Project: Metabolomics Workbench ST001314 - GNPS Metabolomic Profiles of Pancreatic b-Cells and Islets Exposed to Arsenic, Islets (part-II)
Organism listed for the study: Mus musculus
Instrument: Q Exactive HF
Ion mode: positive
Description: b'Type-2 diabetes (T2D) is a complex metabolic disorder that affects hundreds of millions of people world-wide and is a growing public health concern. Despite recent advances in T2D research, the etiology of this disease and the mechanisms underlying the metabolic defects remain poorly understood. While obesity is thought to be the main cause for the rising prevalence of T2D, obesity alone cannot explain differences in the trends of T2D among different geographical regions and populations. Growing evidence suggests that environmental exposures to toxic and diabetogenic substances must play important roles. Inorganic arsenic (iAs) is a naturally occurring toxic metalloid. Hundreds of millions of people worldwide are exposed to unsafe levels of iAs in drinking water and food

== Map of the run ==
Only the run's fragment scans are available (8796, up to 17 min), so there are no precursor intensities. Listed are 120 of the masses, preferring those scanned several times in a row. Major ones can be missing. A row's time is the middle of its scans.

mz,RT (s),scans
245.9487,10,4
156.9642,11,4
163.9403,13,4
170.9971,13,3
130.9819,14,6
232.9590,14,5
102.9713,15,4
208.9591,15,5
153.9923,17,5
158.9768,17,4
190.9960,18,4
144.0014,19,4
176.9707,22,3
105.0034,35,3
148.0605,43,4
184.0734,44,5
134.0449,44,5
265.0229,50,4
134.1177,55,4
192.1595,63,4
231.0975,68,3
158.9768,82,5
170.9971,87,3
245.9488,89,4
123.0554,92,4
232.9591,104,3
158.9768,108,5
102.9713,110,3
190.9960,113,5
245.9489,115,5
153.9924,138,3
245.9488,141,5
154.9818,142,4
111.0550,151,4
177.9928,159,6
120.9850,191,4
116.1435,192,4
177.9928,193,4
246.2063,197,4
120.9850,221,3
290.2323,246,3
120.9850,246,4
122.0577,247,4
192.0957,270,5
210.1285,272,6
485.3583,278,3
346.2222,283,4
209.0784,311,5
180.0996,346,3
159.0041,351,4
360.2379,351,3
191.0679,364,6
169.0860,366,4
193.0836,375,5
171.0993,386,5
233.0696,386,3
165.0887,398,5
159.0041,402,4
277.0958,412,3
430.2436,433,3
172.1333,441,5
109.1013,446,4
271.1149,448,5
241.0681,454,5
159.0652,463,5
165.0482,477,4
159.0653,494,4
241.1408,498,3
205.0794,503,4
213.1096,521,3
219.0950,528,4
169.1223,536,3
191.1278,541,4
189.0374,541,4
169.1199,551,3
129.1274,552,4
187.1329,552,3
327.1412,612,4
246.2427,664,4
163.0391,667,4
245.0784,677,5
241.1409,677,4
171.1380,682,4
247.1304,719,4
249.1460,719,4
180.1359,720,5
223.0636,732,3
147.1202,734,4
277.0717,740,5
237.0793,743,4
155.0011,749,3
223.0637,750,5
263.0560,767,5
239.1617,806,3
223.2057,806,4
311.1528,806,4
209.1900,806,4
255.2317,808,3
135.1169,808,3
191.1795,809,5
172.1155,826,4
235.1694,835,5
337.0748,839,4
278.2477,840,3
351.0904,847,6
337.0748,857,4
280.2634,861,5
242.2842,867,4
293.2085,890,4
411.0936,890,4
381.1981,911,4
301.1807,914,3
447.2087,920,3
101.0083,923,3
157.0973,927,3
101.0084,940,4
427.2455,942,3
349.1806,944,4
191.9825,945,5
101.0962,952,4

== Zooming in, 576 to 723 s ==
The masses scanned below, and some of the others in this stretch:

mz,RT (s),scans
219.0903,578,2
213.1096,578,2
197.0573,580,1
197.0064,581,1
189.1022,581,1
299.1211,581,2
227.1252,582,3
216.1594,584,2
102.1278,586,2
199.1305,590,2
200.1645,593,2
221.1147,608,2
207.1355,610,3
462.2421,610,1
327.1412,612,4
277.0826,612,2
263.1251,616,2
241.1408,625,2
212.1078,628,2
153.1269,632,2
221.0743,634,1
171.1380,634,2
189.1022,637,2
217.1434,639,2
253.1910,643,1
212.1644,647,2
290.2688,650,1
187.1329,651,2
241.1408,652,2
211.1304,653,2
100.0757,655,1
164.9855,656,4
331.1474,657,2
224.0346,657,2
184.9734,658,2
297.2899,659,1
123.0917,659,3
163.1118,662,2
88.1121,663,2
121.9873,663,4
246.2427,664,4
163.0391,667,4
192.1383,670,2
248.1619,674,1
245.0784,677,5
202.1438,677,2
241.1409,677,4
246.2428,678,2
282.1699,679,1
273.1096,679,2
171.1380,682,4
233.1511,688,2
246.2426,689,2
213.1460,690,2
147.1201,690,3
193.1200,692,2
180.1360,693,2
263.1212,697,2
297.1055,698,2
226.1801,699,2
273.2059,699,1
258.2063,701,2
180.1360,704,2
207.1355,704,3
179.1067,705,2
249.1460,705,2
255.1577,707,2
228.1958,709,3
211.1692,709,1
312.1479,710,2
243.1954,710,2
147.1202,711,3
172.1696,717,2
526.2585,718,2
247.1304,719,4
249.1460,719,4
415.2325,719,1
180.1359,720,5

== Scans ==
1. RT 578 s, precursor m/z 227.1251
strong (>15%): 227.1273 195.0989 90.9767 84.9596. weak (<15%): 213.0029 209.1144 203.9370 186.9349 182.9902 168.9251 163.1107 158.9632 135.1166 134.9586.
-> Precursor loses H2O to 209.1144, CH4O to 195.0989.

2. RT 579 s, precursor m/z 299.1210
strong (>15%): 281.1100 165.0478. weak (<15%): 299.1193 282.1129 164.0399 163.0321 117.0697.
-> Tentatively Cc1ccc2nc(SCC(C)(O)c3ccccc3)[nH]c2c1 (C17H18N2OS, [M+H]+).
Possible structures for C17H18N2OS [M+H]+ (probability): 0.62 Cc1ccc2nc(SCC(C)(O)c3ccccc3)[nH]c2c1 | 0.38 something else
Peak formulas, by exact mass: 299.1193 precursor | 281.1100 C17H17N2S+ (H2O lost) | 165.0478 C8H9N2S+ (C9H10O lost) | 163.0321 C8H7N2S+ (C9H12O lost) | 117.0697 C9H9+ (C8H10N2OS lost)

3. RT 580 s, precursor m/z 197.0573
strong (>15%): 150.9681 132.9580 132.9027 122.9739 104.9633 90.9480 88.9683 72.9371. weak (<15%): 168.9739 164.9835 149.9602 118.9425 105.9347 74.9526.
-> Likely inorganic or metal-containing ion.

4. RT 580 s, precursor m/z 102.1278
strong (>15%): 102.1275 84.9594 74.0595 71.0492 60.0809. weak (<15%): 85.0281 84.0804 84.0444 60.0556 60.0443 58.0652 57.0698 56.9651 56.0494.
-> Composition C6H16N+; not identified further.

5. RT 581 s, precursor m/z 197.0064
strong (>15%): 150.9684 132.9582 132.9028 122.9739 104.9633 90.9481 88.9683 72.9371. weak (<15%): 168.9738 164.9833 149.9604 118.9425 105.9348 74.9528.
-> Likely inorganic or metal-containing ion.

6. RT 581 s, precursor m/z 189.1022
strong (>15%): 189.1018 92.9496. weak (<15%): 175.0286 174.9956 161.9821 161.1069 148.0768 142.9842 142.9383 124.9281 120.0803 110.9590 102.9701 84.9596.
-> Ion formula probably C11H13N2O+. The call may need more than this one scan.

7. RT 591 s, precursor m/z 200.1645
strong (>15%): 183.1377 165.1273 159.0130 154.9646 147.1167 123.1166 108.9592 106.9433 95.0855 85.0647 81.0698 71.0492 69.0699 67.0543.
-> Ion formula probably C11H22NO2+.
Peak formulas, by exact mass: 183.1377 C11H19O2+ (NH3 lost) | 165.1273 C11H17O+ (H2O + NH3 lost) | 147.1167 C11H15+ (2 H2O + NH3 lost) | 123.1166 C9H15+ (C2H7NO2 lost) | 95.0855 C7H11+ (C4H11NO2 lost) | 85.0647 C5H9O+ (C6H13NO lost) | 81.0698 C6H9+ (C5H13NO2 lost) | 71.0492 C4H7O+ (C7H15NO lost) | 69.0699 C5H9+ (C6H13NO2 lost) | 67.0543 C5H7+ (C6H15NO2 lost)

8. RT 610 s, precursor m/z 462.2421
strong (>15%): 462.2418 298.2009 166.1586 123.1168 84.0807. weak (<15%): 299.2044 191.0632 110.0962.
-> Candidate ion formulas, none certain: C24H36N3O4S+, score 0.62. Top candidate: [M+H]+ of C24H35N3O4S. If C24H36N3O4S+: fragments: 298.2009 C16H28NO4+, 191.0632 C10H11N2S+, 166.1586 C11H20N+, 123.1168 C9H15+, 110.0962 C7H12N+, 84.0807 C5H10N+.

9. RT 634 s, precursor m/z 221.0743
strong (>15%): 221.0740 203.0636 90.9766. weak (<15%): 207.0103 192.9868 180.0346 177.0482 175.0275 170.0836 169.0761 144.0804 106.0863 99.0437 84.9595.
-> Ion formula probably C11H13N2OS+. The call may need more than this one scan.

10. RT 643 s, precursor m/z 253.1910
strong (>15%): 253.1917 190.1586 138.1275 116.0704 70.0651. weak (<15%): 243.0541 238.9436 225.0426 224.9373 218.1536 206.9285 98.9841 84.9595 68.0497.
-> Composition C14H25N2O2+; not identified further.
Peak formulas, by exact mass: 253.1917 precursor | 218.1536 C14H20NO+ (H2O + NH3 lost) | 190.1586 C13H20N+ (CH5NO2 lost) | 138.1275 C9H16N+ (C5H9NO2 lost) | 116.0704 C5H10NO2+ (C9H15N lost) | 70.0651 C4H8N+ (C10H17NO2 lost) | 68.0497 C4H6N+ (C10H19NO2 lost)

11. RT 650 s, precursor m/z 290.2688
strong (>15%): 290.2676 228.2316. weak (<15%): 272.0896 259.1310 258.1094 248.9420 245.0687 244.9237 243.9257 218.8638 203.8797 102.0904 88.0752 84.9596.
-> C16H36NO3+; most likely C16H35NO3 as [M+H]+. No structure assigned.
Peak formulas, by exact mass: 290.2676 precursor | 228.2316 C14H30NO+ (C2H6O2 lost) | 102.0904 C5H12NO+ (C11H24O2 lost) | 88.0752 C4H10NO+

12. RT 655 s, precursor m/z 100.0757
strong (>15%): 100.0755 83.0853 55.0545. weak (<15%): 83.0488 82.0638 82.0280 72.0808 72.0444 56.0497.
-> Composition C5H10NO+; not identified further.

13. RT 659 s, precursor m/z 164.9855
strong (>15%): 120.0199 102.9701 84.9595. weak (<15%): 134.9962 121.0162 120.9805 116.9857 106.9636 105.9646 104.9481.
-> Likely inorganic or metal-containing ion.

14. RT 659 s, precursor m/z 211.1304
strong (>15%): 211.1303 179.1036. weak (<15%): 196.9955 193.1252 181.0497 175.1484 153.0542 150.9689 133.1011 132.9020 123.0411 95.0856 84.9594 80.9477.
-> Ion formula probably C10H20NaO3+.

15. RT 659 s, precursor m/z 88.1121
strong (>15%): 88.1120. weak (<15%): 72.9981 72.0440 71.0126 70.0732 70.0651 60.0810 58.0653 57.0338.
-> C5H14N+; most likely C5H13N as [M+H]+. No structure assigned.

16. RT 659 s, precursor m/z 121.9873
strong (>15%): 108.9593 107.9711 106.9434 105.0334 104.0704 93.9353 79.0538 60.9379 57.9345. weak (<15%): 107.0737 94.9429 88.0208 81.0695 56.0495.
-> Likely inorganic or metal-containing ion. A better scan would help confirm this.

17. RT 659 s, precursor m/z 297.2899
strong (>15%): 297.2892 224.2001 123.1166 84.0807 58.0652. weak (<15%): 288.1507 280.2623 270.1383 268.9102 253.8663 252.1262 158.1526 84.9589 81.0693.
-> C18H37N2O+; most likely C18H36N2O as [M+H]+. No structure assigned.
Possible structures for C18H36N2O [M+H]+ (probability): 0.46 N-(2,2,6,6-tetramethylpiperidin-4-yl)nonanamide, CCCCCCCCC(=O)NC1CC(C)(C)NC(C)(C)C1 | 0.54 something else
Peak formulas, by exact mass: 297.2892 precursor | 280.2623 C18H34NO+ (NH3 lost) | 224.2001 C14H26NO+ (C4H11N lost) | 123.1166 C9H15+ (C9H22N2O lost) | 84.0807 C5H10N+ | 81.0693 C6H9+ | 58.0652 C3H8N+

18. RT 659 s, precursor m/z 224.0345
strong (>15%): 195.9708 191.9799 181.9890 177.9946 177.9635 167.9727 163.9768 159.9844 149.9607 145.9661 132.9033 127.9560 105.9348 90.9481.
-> Likely inorganic or metal-containing ion.

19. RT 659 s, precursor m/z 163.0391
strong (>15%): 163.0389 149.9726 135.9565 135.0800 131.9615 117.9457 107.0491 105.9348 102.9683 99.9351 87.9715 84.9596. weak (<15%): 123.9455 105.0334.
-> Likely inorganic or metal-containing ion.

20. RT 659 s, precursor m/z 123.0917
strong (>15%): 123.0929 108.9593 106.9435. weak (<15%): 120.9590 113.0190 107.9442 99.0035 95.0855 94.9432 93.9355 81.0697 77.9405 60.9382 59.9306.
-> Ion formula probably C7H11N2+. The call may need more than this one scan.

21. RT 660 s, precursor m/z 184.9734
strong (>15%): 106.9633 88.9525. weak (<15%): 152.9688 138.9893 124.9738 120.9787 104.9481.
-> Likely inorganic or metal-containing ion.

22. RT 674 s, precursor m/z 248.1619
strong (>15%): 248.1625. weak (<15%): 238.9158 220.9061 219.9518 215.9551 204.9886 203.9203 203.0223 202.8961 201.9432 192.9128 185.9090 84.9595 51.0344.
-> Composition C13H23NNaO2+; not identified further. This ion alone may not settle the call.

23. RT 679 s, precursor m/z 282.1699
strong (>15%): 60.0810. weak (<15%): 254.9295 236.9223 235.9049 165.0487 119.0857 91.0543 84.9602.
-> Composition C15H24NO4+; not identified further.
Peak formulas, by exact mass: 119.0857 C9H11+ (C6H13NO4 lost) | 91.0543 C7H7+ (C8H17NO4 lost) | 60.0810 C3H10N+

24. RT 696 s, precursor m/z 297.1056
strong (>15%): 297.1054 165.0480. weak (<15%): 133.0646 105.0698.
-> Ion formula probably C17H17N2OS+.
Peak formulas, by exact mass: 297.1054 precursor | 165.0480 C8H9N2S+ (C9H8O lost) | 133.0646 C9H9O+ (C8H8N2S lost) | 105.0698 C8H9+ (C9H8N2OS lost)

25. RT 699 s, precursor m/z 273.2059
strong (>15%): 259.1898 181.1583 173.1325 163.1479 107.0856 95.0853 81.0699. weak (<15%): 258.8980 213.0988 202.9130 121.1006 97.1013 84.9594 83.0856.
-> C15H29O4+; most likely C15H28O4 as [M+H]+. No structure assigned.
Peak formulas, by exact mass: 259.1898 C14H27O4+ (CH2 lost) | 181.1583 C12H21O+ (C3H8O3 lost) | 173.1325 C13H17+ | 163.1479 C12H19+ | 121.1006 C9H13+ | 107.0856 C8H11+ | 97.1013 C7H13+ (C8H16O4 lost) | 95.0853 C7H11+ (C8H18O4 lost) | 83.0856 C6H11+ (C9H18O4 lost) | 81.0699 C6H9+ (C9H20O4 lost)

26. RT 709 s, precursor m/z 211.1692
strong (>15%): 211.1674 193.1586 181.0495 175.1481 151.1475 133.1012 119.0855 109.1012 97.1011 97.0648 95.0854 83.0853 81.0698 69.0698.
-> Candidate ion formulas, none certain: C13H23O2+, score 0.96. If C13H23O2+: peaks explained: 193.1586 C13H21O+, 175.1481 C13H19+, 151.1475 C11H19+, 133.1012 C10H13+, 109.1012 C8H13+, 97.1011 C7H13+, 97.0648 C6H9O+, 95.0854 C7H11+, 83.0853 C6H11+, 81.0698 C6H9+, 69.0698 C5H9+. Precursor loses H2O to 193.1586, 2 H2O to 175.1481, C2H4O2 to 151.1475.

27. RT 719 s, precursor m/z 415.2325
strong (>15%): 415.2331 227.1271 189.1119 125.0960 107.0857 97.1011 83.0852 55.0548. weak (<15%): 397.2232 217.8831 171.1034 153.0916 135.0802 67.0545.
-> Composition C21H35O8+; not identified further.
Peak formulas, by exact mass: 415.2331 precursor | 227.1271 C12H19O4+ (C9H16O4 lost) | 189.1119 C9H17O4+ | 153.0916 C9H13O2+ | 135.0802 C9H11O+ | 125.0960 C8H13O+ | 107.0857 C8H11+ | 97.1011 C7H13+ | 83.0852 C6H11+ | 67.0545 C5H7+ | 55.0548 C4H7+

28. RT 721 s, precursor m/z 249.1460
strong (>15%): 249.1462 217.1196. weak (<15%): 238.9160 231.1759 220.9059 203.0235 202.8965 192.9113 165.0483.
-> Composition C13H22NaO3+; not identified further. This ion alone may not settle the call.
Peak formulas, by exact mass: 249.1462 precursor | 217.1196 C12H18NaO2+ (CH4O lost)

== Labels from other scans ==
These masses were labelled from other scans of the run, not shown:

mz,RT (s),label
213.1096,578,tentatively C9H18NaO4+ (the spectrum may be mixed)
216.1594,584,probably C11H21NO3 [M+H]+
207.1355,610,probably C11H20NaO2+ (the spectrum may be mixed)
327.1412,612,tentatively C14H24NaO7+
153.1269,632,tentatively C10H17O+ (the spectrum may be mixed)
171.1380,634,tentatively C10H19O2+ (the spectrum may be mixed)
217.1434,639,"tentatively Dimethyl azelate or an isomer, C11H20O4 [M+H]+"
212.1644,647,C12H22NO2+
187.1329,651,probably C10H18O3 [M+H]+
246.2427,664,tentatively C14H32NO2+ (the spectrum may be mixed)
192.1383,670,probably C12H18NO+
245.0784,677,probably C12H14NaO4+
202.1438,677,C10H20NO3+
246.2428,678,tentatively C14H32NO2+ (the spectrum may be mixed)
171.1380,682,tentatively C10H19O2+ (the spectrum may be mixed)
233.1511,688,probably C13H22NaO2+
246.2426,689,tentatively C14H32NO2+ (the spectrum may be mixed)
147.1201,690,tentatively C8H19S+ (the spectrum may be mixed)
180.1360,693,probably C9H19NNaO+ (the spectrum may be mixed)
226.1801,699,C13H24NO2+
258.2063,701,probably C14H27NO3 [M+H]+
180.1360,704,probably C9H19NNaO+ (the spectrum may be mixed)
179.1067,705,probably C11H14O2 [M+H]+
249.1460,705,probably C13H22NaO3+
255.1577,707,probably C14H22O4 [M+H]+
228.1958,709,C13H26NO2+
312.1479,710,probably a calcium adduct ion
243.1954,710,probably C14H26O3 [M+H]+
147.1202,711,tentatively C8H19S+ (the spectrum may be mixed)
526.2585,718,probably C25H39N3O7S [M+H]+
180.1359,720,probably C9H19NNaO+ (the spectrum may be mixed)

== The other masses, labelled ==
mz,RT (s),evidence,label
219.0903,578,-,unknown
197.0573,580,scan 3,probably an inorganic or metal-containing ion
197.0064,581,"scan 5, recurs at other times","probably an inorganic or metal-containing ion (perhaps background, or a peak's tail)"
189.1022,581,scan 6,tentatively C11H13N2O+
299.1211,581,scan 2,"tentatively Cc1ccc2nc(SCC(C)(O)c3ccccc3)[nH]c2c1, C17H18N2OS [M+H]+"
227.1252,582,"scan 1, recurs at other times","unknown (perhaps background, or a peak's tail)"
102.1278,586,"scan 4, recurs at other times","probably C6H16N+ (perhaps background, or a peak's tail)"
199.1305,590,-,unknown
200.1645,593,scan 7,tentatively C11H22NO2+
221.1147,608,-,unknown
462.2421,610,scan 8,unknown
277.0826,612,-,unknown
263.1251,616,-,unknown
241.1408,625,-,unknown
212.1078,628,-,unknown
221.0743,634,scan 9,tentatively C11H13N2OS+
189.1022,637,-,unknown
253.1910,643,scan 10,C14H25N2O2+
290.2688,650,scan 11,probably C16H35NO3 [M+H]+
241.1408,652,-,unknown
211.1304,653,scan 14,tentatively C10H20NaO3+
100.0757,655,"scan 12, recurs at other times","probably C5H10NO+ (perhaps background, or a peak's tail)"
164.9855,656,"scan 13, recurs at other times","probably an inorganic or metal-containing ion (perhaps background, or a peak's tail)"
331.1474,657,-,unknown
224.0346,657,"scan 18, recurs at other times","probably an inorganic or metal-containing ion (perhaps background, or a peak's tail)"
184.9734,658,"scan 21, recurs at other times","probably an inorganic or metal-containing ion (perhaps background, or a peak's tail)"
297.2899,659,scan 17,probably C18H36N2O [M+H]+
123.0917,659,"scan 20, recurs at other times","tentatively C7H11N2+ (perhaps background, or a peak's tail)"
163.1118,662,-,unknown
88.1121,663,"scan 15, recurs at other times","probably C5H13N [M+H]+ (perhaps background, or a peak's tail)"
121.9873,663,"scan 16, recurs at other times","probably an inorganic or metal-containing ion (perhaps background, or a peak's tail)"
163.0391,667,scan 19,probably an inorganic or metal-containing ion
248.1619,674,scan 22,probably C13H23NNaO2+
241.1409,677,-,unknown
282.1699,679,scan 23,C15H24NO4+
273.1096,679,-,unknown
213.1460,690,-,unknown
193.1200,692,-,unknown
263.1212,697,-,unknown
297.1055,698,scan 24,tentatively C17H17N2OS+
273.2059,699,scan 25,probably C15H28O4 [M+H]+
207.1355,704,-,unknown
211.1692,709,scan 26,unknown
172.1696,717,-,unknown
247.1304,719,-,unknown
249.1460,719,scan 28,probably C13H22NaO3+
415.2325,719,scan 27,C21H35O8+